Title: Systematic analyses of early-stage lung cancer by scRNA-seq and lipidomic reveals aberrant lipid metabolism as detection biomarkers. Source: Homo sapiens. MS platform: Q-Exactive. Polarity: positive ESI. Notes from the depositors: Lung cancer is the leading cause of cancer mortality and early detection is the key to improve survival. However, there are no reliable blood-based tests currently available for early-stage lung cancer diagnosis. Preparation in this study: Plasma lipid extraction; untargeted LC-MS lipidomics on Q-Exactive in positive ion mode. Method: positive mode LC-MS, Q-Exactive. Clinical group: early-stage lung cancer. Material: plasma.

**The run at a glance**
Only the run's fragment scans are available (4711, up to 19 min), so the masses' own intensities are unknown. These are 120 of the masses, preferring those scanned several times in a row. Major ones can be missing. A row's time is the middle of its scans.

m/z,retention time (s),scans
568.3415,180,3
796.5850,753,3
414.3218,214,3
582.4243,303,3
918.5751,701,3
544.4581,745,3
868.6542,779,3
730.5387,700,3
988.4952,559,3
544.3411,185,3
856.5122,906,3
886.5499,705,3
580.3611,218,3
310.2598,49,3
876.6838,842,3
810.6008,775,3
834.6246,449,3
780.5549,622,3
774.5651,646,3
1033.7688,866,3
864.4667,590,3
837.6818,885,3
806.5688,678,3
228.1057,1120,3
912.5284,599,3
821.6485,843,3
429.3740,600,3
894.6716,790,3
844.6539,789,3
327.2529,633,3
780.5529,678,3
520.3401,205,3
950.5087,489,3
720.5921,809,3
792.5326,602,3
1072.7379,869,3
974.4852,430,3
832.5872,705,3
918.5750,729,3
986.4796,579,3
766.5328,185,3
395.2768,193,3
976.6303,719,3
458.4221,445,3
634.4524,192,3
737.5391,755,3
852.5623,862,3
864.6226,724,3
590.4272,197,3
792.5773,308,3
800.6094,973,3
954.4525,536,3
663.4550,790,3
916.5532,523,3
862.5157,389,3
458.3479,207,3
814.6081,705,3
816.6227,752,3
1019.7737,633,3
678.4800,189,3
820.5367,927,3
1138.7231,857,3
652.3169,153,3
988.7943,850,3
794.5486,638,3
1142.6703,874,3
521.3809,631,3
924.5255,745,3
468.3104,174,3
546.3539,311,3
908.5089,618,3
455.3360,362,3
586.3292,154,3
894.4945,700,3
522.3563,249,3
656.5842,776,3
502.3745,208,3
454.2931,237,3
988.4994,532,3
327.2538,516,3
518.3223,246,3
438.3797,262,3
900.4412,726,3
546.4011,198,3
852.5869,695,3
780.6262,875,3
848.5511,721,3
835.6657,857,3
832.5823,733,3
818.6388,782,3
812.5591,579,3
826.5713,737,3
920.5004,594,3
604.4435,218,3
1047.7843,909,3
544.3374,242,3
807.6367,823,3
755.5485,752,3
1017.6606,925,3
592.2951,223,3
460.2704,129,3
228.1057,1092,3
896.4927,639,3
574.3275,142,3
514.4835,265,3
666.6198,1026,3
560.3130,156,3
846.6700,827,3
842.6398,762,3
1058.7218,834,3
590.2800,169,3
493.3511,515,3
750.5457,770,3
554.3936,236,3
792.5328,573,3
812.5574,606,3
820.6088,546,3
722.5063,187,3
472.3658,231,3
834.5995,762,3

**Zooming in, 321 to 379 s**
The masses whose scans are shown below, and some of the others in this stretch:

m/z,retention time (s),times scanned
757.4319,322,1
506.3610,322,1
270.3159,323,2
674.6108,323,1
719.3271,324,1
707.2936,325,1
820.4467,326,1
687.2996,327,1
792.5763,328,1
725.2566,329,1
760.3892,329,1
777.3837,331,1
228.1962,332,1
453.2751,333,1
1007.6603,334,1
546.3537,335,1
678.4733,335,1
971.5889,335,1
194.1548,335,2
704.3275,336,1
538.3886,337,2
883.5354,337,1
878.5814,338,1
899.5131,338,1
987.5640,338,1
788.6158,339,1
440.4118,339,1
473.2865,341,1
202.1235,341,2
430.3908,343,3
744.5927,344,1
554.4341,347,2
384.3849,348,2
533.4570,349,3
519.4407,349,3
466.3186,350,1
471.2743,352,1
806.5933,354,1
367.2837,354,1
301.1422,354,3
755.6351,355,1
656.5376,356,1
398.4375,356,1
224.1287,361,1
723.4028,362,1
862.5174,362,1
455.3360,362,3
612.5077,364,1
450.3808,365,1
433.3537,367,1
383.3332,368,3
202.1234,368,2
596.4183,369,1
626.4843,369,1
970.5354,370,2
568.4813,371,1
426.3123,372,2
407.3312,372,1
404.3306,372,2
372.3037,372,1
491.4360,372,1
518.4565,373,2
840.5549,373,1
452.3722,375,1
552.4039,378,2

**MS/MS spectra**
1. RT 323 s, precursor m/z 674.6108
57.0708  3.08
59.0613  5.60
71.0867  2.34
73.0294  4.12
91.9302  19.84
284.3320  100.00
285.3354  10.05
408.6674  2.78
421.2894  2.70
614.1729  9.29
By mass alone: 59.0613 C2H7N2+. Candidate ion formulas, none certain: C43H80NO4+ 0.42. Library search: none.

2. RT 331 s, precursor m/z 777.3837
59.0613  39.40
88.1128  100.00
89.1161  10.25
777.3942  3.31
By mass alone: 88.1128 C5H14N+, 59.0613 C2H7N2+. Formula: undetermined. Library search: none.

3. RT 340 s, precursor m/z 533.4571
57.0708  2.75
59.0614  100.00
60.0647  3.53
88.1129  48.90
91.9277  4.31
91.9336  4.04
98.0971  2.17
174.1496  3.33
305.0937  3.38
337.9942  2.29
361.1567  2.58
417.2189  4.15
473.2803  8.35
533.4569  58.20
Composition C32H62NaO4+; not identified further. This ion alone may not settle the call. Much of the strong signal is not assigned to this ion.

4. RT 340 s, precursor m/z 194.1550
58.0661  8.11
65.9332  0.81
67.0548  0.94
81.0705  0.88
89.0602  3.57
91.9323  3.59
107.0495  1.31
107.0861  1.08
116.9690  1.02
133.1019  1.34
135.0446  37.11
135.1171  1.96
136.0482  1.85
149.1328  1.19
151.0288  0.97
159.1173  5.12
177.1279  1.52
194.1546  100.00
C12H20NO+; most likely C12H19NO as [M+H]+. No structure assigned.

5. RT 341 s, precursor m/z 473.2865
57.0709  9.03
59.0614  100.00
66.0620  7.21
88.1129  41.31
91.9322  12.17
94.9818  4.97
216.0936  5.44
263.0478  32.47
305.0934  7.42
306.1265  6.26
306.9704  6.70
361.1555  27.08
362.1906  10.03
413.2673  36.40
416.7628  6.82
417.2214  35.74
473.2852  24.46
Mass differences fit C2H4O2 to 413.2673. By mass alone: 88.1129 C5H14N+, 59.0614 C2H7N2+, 57.0709 C4H9+. Formula: undetermined. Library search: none.

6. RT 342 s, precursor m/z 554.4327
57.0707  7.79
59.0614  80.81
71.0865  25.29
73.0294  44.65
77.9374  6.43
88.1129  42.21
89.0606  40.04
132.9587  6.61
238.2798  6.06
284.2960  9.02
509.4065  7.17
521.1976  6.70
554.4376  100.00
By mass alone: 89.0606 C4H9O2+, 88.1129 C5H14N+, 73.0294 C3H5O2+, 71.0865 C5H11+, 59.0614 C2H7N2+, 57.0707 C4H9+. Candidate ion formulas, none certain: C34H56N3O3+ 0.14. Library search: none.

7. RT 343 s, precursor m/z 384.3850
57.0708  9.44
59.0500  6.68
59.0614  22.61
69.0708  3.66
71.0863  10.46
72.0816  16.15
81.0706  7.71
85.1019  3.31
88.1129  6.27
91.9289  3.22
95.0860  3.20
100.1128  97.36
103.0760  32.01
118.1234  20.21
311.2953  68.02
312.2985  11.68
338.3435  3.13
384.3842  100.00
[M+H]+ of C24H49NO2; a weak lead is Diethylaminoethyl stearate, CCCCCCCCCCCCCCCCCC(=O)OCCN(CC)CC or something close to it. Estimated probability 0.59. Likely class: Fatty Acyls.
Annotated peaks:
m/z 384.3842 precursor
m/z 311.2953 C20H39O2+
m/z 118.1234 C6H16NO+
m/z 103.0760 C5H11O2+
m/z 100.1128 C6H14N+
m/z 88.1129 C5H14N+
m/z 81.0706 C6H9+
m/z 72.0816 C4H10N+
m/z 71.0863 C5H11+
m/z 59.0500 C3H7O+
m/z 57.0708 C4H9+

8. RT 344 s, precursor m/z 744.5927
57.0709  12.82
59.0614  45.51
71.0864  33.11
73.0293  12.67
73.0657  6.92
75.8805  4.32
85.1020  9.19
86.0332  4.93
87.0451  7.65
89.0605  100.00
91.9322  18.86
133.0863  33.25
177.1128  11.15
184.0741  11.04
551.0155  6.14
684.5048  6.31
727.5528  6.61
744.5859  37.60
By mass alone: 89.0605 C4H9O2+, 87.0451 C4H7O2+, 85.1020 C6H13+, 73.0293 C3H5O2+, 71.0864 C5H11+, 59.0614 C2H7N2+, 57.0709 C4H9+. Formula: undetermined. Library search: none.

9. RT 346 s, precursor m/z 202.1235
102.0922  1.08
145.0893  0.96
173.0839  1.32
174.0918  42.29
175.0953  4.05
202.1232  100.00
[M+H]+ of C13H15NO; best candidate, uncertain: 6-ethoxy-2,4-dimethylquinoline, CCOc1ccc2nc(C)cc(C)c2c1. Estimated probability 0.66.
Candidates for C13H15NO [M+H]+, with the chance of each:
0.66 6-ethoxy-2,4-dimethylquinoline, CCOc1ccc2nc(C)cc(C)c2c1
0.34 not listed
Annotated peaks:
m/z 202.1232 precursor
m/z 174.0918 C11H12NO+

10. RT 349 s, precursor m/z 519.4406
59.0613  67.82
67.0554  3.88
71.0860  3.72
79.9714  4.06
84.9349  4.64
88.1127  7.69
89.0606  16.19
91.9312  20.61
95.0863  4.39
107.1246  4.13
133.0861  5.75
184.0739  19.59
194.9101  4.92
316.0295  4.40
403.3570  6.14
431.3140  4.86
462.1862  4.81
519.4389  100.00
Composition C31H60NaO4+; not identified further. This ion alone may not settle the call.

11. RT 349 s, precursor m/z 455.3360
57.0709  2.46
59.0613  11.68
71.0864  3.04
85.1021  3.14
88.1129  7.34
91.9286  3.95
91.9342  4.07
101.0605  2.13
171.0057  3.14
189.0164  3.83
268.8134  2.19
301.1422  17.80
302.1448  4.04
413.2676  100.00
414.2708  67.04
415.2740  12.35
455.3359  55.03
By mass alone: 88.1129 C5H14N+, 59.0613 C2H7N2+. Formula: undetermined. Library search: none.

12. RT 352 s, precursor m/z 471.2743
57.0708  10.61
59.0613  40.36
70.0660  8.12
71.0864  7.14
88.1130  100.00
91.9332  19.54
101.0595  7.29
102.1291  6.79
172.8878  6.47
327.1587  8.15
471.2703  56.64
Composition C26H40NaO6+; not identified further. This scan alone may not settle the call. Much of the strong signal is not assigned to this ion.

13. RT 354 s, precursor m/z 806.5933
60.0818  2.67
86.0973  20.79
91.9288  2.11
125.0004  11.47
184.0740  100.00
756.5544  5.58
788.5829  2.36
Tentatively the lipid PC 35:1;O2 (C43H84NO10P, [M+H]+). Estimated probability 0.57.
Annotated peaks:
m/z 756.5544 C42H79NO8P+
m/z 184.0740 C5H15NO4P+
m/z 125.0004 C2H6O4P+
m/z 86.0973 C5H12N+

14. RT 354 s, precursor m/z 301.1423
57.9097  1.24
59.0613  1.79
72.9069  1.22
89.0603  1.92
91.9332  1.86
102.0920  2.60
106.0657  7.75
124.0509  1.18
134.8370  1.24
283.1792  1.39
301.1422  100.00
By mass alone: 106.0657 C7H8N+, 89.0603 C4H9O2+, 59.0613 C2H7N2+. Formula: undetermined. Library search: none.

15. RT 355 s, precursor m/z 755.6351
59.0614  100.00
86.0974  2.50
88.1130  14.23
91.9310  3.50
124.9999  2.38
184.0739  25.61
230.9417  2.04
By mass alone: 88.1130 C5H14N+, 59.0614 C2H7N2+. Formula: undetermined. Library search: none.

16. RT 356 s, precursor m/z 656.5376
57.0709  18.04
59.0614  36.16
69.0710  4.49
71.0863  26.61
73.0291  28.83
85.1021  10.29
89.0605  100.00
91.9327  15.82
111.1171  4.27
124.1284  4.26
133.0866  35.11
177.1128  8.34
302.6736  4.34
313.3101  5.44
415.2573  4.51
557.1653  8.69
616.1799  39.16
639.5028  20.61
Best ion formula, uncertain: C34H74NO10+. This scan alone may not settle the call. Estimated probability 0.59.
Candidates for C34H70O10 [M+NH4]+, with the chance of each:
0.37 CCCCCCCCCCCCCCCCOCCOCCOCCOCCOCCOCCOCCOCCOCCO
0.63 not listed
Annotated peaks:
m/z 639.5028 C34H71O10+
m/z 415.2573 C18H39O10+
m/z 313.3101 C20H41O2+
m/z 111.1171 C8H15+
m/z 85.1021 C6H13+
m/z 73.0291 C3H5O2+
m/z 71.0863 C5H11+
m/z 69.0710 C5H9+
m/z 57.0709 C4H9+

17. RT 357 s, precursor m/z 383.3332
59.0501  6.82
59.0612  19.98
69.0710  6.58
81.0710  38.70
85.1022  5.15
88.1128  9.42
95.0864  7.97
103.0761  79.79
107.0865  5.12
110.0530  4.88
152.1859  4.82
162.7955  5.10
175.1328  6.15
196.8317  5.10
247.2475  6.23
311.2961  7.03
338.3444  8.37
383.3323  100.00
Best ion formula, uncertain: C27H43O+. The call may need more than this one scan.

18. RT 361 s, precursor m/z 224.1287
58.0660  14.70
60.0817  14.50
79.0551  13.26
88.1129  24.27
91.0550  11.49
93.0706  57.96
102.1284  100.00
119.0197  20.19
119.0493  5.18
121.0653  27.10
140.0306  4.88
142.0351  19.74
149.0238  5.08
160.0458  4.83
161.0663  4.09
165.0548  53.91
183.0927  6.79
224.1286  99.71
Composition C12H18NO3+; not identified further. Estimated probability 1.00.
Annotated peaks:
m/z 224.1286 precursor
m/z 165.0548 C9H9O3+
m/z 121.0653 C8H9O+
m/z 119.0493 C8H7O+
m/z 93.0706 C7H9+
m/z 91.0550 C7H7+
m/z 88.1129 C5H14N+
m/z 79.0551 C6H7+
m/z 60.0817 C3H10N+
m/z 58.0660 C3H8N+

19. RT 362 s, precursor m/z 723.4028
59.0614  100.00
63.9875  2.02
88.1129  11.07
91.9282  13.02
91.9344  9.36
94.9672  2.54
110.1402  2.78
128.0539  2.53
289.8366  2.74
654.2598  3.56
By mass alone: 88.1129 C5H14N+, 59.0614 C2H7N2+. Formula: undetermined. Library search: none.

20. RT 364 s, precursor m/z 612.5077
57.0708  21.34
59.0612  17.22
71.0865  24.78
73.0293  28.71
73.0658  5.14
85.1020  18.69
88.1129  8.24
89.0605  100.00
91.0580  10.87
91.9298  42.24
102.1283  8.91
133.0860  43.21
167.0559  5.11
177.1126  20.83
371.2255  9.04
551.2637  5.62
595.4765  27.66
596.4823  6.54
C32H70NO9+; most likely C32H66O9 as [M+NH4]+. No structure assigned. Estimated probability 0.87.
Candidates for C32H66O9 [M+NH4]+, with the chance of each:
0.47 CCCCCCCCCCCCCCCCOCCOCCOCCOCCOCCOCCOCCOCCO
0.53 not listed
Annotated peaks:
m/z 167.0559 C5H11O6+
m/z 85.1020 C6H13+
m/z 73.0658 C4H9O+
m/z 73.0293 C3H5O2+
m/z 71.0865 C5H11+
m/z 57.0708 C4H9+

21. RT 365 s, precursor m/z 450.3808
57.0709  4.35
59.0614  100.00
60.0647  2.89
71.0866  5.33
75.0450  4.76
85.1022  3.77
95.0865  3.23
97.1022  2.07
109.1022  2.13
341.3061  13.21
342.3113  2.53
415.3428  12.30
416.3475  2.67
Best ion formula, uncertain: C24H52NO6+. Much of the strong signal is not assigned to this ion.

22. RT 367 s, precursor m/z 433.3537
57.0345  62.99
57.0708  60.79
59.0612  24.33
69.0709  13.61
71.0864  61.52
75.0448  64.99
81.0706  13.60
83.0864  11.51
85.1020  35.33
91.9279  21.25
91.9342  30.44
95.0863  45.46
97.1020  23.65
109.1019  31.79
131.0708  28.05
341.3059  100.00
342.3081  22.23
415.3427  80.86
[M+H]+ of C24H48O6; a weak lead is 3-(2,3-Dihydroxypropoxy)-2-hydroxypropyl stearate, CCCCCCCCCCCCCCCCCC(=O)OCC(O)COCC(O)CO or something close to it. Estimated probability 0.57. Likely class: Glycerolipids.
Annotated peaks:
m/z 415.3427 C24H47O5+
m/z 341.3059 C21H41O3+
m/z 131.0708 C6H11O3+
m/z 109.1019 C8H13+
m/z 97.1020 C7H13+
m/z 95.0863 C7H11+
m/z 85.1020 C6H13+
m/z 83.0864 C6H11+
m/z 81.0706 C6H9+
m/z 75.0448 C3H7O2+
m/z 71.0864 C5H11+
m/z 69.0709 C5H9+
m/z 57.0708 C4H9+
m/z 57.0345 C3H5O+

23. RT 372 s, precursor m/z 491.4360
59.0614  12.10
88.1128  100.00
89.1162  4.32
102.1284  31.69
Candidate ion formulas, none certain: C34H55N2+ 0.75. If C34H55N2+: fragment formulas: 102.1284 C6H16N+, 88.1128 C5H14N+, 59.0614 C2H7N2+. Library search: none.

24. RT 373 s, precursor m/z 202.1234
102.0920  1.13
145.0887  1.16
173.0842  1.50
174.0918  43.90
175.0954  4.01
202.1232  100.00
[M+H]+ of C13H15NO; best candidate, uncertain: 6-ethoxy-2,4-dimethylquinoline, CCOc1ccc2nc(C)cc(C)c2c1. Estimated probability 0.66.
Candidates for C13H15NO [M+H]+, with the chance of each:
0.66 6-ethoxy-2,4-dimethylquinoline, CCOc1ccc2nc(C)cc(C)c2c1
0.34 not listed
Annotated peaks:
m/z 202.1232 precursor
m/z 174.0918 C11H12NO+

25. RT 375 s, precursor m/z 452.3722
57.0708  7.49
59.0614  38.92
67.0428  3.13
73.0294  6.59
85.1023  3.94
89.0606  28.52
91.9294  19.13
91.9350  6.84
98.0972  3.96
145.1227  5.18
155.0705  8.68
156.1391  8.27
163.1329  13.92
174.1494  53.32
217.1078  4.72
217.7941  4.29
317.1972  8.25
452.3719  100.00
C25H51NNaO4+; most likely C25H51NO4 as [M+Na]+. No structure assigned. Estimated probability 0.89. Likely class: Fatty Acyls. This ion alone may not settle the call.
Annotated peaks:
m/z 452.3719 precursor
m/z 174.1494 C9H20NO2+
m/z 163.1329 C8H19O3+
m/z 156.1391 C9H18NO+
m/z 155.0705 C8H11O3+
m/z 145.1227 C8H17O2+
m/z 98.0972 C6H12N+
m/z 85.1023 C6H13+
m/z 73.0294 C3H5O2+
m/z 57.0708 C4H9+

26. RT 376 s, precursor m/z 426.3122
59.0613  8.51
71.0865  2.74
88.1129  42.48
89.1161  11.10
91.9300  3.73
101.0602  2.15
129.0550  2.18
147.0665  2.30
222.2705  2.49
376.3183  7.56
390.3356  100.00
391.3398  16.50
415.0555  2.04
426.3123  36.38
Mass differences fit HCl to 390.3356. By mass alone: 88.1129 C5H14N+, 59.0613 C2H7N2+. Formula: undetermined. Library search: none.

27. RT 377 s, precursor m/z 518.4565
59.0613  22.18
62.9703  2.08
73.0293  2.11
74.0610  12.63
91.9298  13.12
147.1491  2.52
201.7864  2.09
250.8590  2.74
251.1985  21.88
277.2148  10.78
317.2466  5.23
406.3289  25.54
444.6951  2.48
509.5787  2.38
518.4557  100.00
By mass alone: 147.1491 C7H19N2O+, 74.0610 C3H8NO+, 73.0293 C3H5O2+, 59.0613 C2H7N2+. Formula: undetermined. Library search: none.

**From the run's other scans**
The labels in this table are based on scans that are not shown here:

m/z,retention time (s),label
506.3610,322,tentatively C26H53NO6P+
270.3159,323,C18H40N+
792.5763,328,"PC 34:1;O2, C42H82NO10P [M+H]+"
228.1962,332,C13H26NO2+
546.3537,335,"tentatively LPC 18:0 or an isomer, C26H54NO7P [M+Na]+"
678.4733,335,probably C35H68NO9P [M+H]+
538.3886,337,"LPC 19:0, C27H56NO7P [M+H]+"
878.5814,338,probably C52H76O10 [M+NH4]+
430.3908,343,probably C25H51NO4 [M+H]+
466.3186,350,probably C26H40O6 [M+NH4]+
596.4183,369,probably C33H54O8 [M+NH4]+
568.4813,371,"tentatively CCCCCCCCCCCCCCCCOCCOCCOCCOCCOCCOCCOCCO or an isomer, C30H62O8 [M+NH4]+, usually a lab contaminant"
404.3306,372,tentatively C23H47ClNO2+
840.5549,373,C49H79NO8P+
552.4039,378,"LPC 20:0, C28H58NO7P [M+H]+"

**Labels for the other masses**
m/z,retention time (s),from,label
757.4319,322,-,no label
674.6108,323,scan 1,no label
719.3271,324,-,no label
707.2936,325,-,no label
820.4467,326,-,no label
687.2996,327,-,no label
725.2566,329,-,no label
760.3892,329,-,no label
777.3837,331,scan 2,no label
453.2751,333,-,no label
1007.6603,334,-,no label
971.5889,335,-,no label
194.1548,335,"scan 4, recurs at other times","probably C12H19NO [M+H]+ (perhaps background, or a peak's tail)"
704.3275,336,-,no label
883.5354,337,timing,probably [M+Na]+ of the molecule that gives 878.5814 (C52H76O10)
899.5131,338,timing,probably [M+K]+ of the molecule that gives 878.5814 (C52H76O10)
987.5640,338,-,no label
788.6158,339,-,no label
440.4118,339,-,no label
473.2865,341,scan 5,no label
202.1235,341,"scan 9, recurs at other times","tentatively 6-ethoxy-2,4-dimethylquinoline, C13H15NO [M+H]+ (perhaps background, or a peak's tail)"
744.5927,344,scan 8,no label
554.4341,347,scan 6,no label
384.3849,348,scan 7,"tentatively Diethylaminoethyl stearate or an isomer, C24H49NO2 [M+H]+, usually a lab contaminant"
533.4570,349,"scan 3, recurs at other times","probably C32H62NaO4+ (the spectrum may be mixed) (perhaps background, or a peak's tail)"
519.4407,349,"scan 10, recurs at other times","probably C31H60NaO4+ (perhaps background, or a peak's tail)"
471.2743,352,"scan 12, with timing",probably [M+Na]+ of the molecule that gives 466.3186 (C26H40O6)
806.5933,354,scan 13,"tentatively PC 35:1;O2, C43H84NO10P [M+H]+"
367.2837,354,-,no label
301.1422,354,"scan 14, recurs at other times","no label (perhaps background, or a peak's tail)"
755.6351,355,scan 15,no label
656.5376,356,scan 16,tentatively C34H74NO10+
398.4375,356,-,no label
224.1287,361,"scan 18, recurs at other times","C12H18NO3+ (perhaps background, or a peak's tail)"
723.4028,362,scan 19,no label
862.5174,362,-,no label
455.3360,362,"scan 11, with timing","probably [M+Na]+ of the molecule that gives 433.3537 (C24H48O6), usually a lab contaminant"
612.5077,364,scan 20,probably C32H66O9 [M+NH4]+
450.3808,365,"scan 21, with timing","probably [M+NH4]+ of the molecule that gives 433.3537 (C24H48O6), usually a lab contaminant"
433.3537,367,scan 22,"tentatively 3-(2,3-Dihydroxypropoxy)-2-hydroxypropyl stearate or an isomer, C24H48O6 [M+H]+, usually a lab contaminant"
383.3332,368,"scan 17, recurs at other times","tentatively C27H43O+ (perhaps background, or a peak's tail)"
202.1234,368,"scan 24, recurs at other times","tentatively 6-ethoxy-2,4-dimethylquinoline, C13H15NO [M+H]+ (perhaps background, or a peak's tail)"
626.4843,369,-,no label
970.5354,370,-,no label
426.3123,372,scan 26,no label
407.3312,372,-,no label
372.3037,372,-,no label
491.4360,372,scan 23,no label
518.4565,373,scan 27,no label
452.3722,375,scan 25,probably C25H51NO4 [M+Na]+

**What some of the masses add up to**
- At 338 s, 3 masses probably come from one molecule, C52H76O10: 878.5814 [M+NH4]+, 883.5354 [M+Na]+ and 899.5131 [M+K]+.
- At 350 s, 2 masses probably come from one molecule, C26H40O6: 466.3186 [M+NH4]+ and 471.2743 [M+Na]+.
- At 367 s, 3 masses probably come from one molecule, tentatively 3-(2,3-Dihydroxypropoxy)-2-hydroxypropyl stearate or an isomer (C24H48O6), usually a lab contaminant: 433.3537 [M+H]+, 455.3360 [M+Na]+ and 450.3808 [M+NH4]+.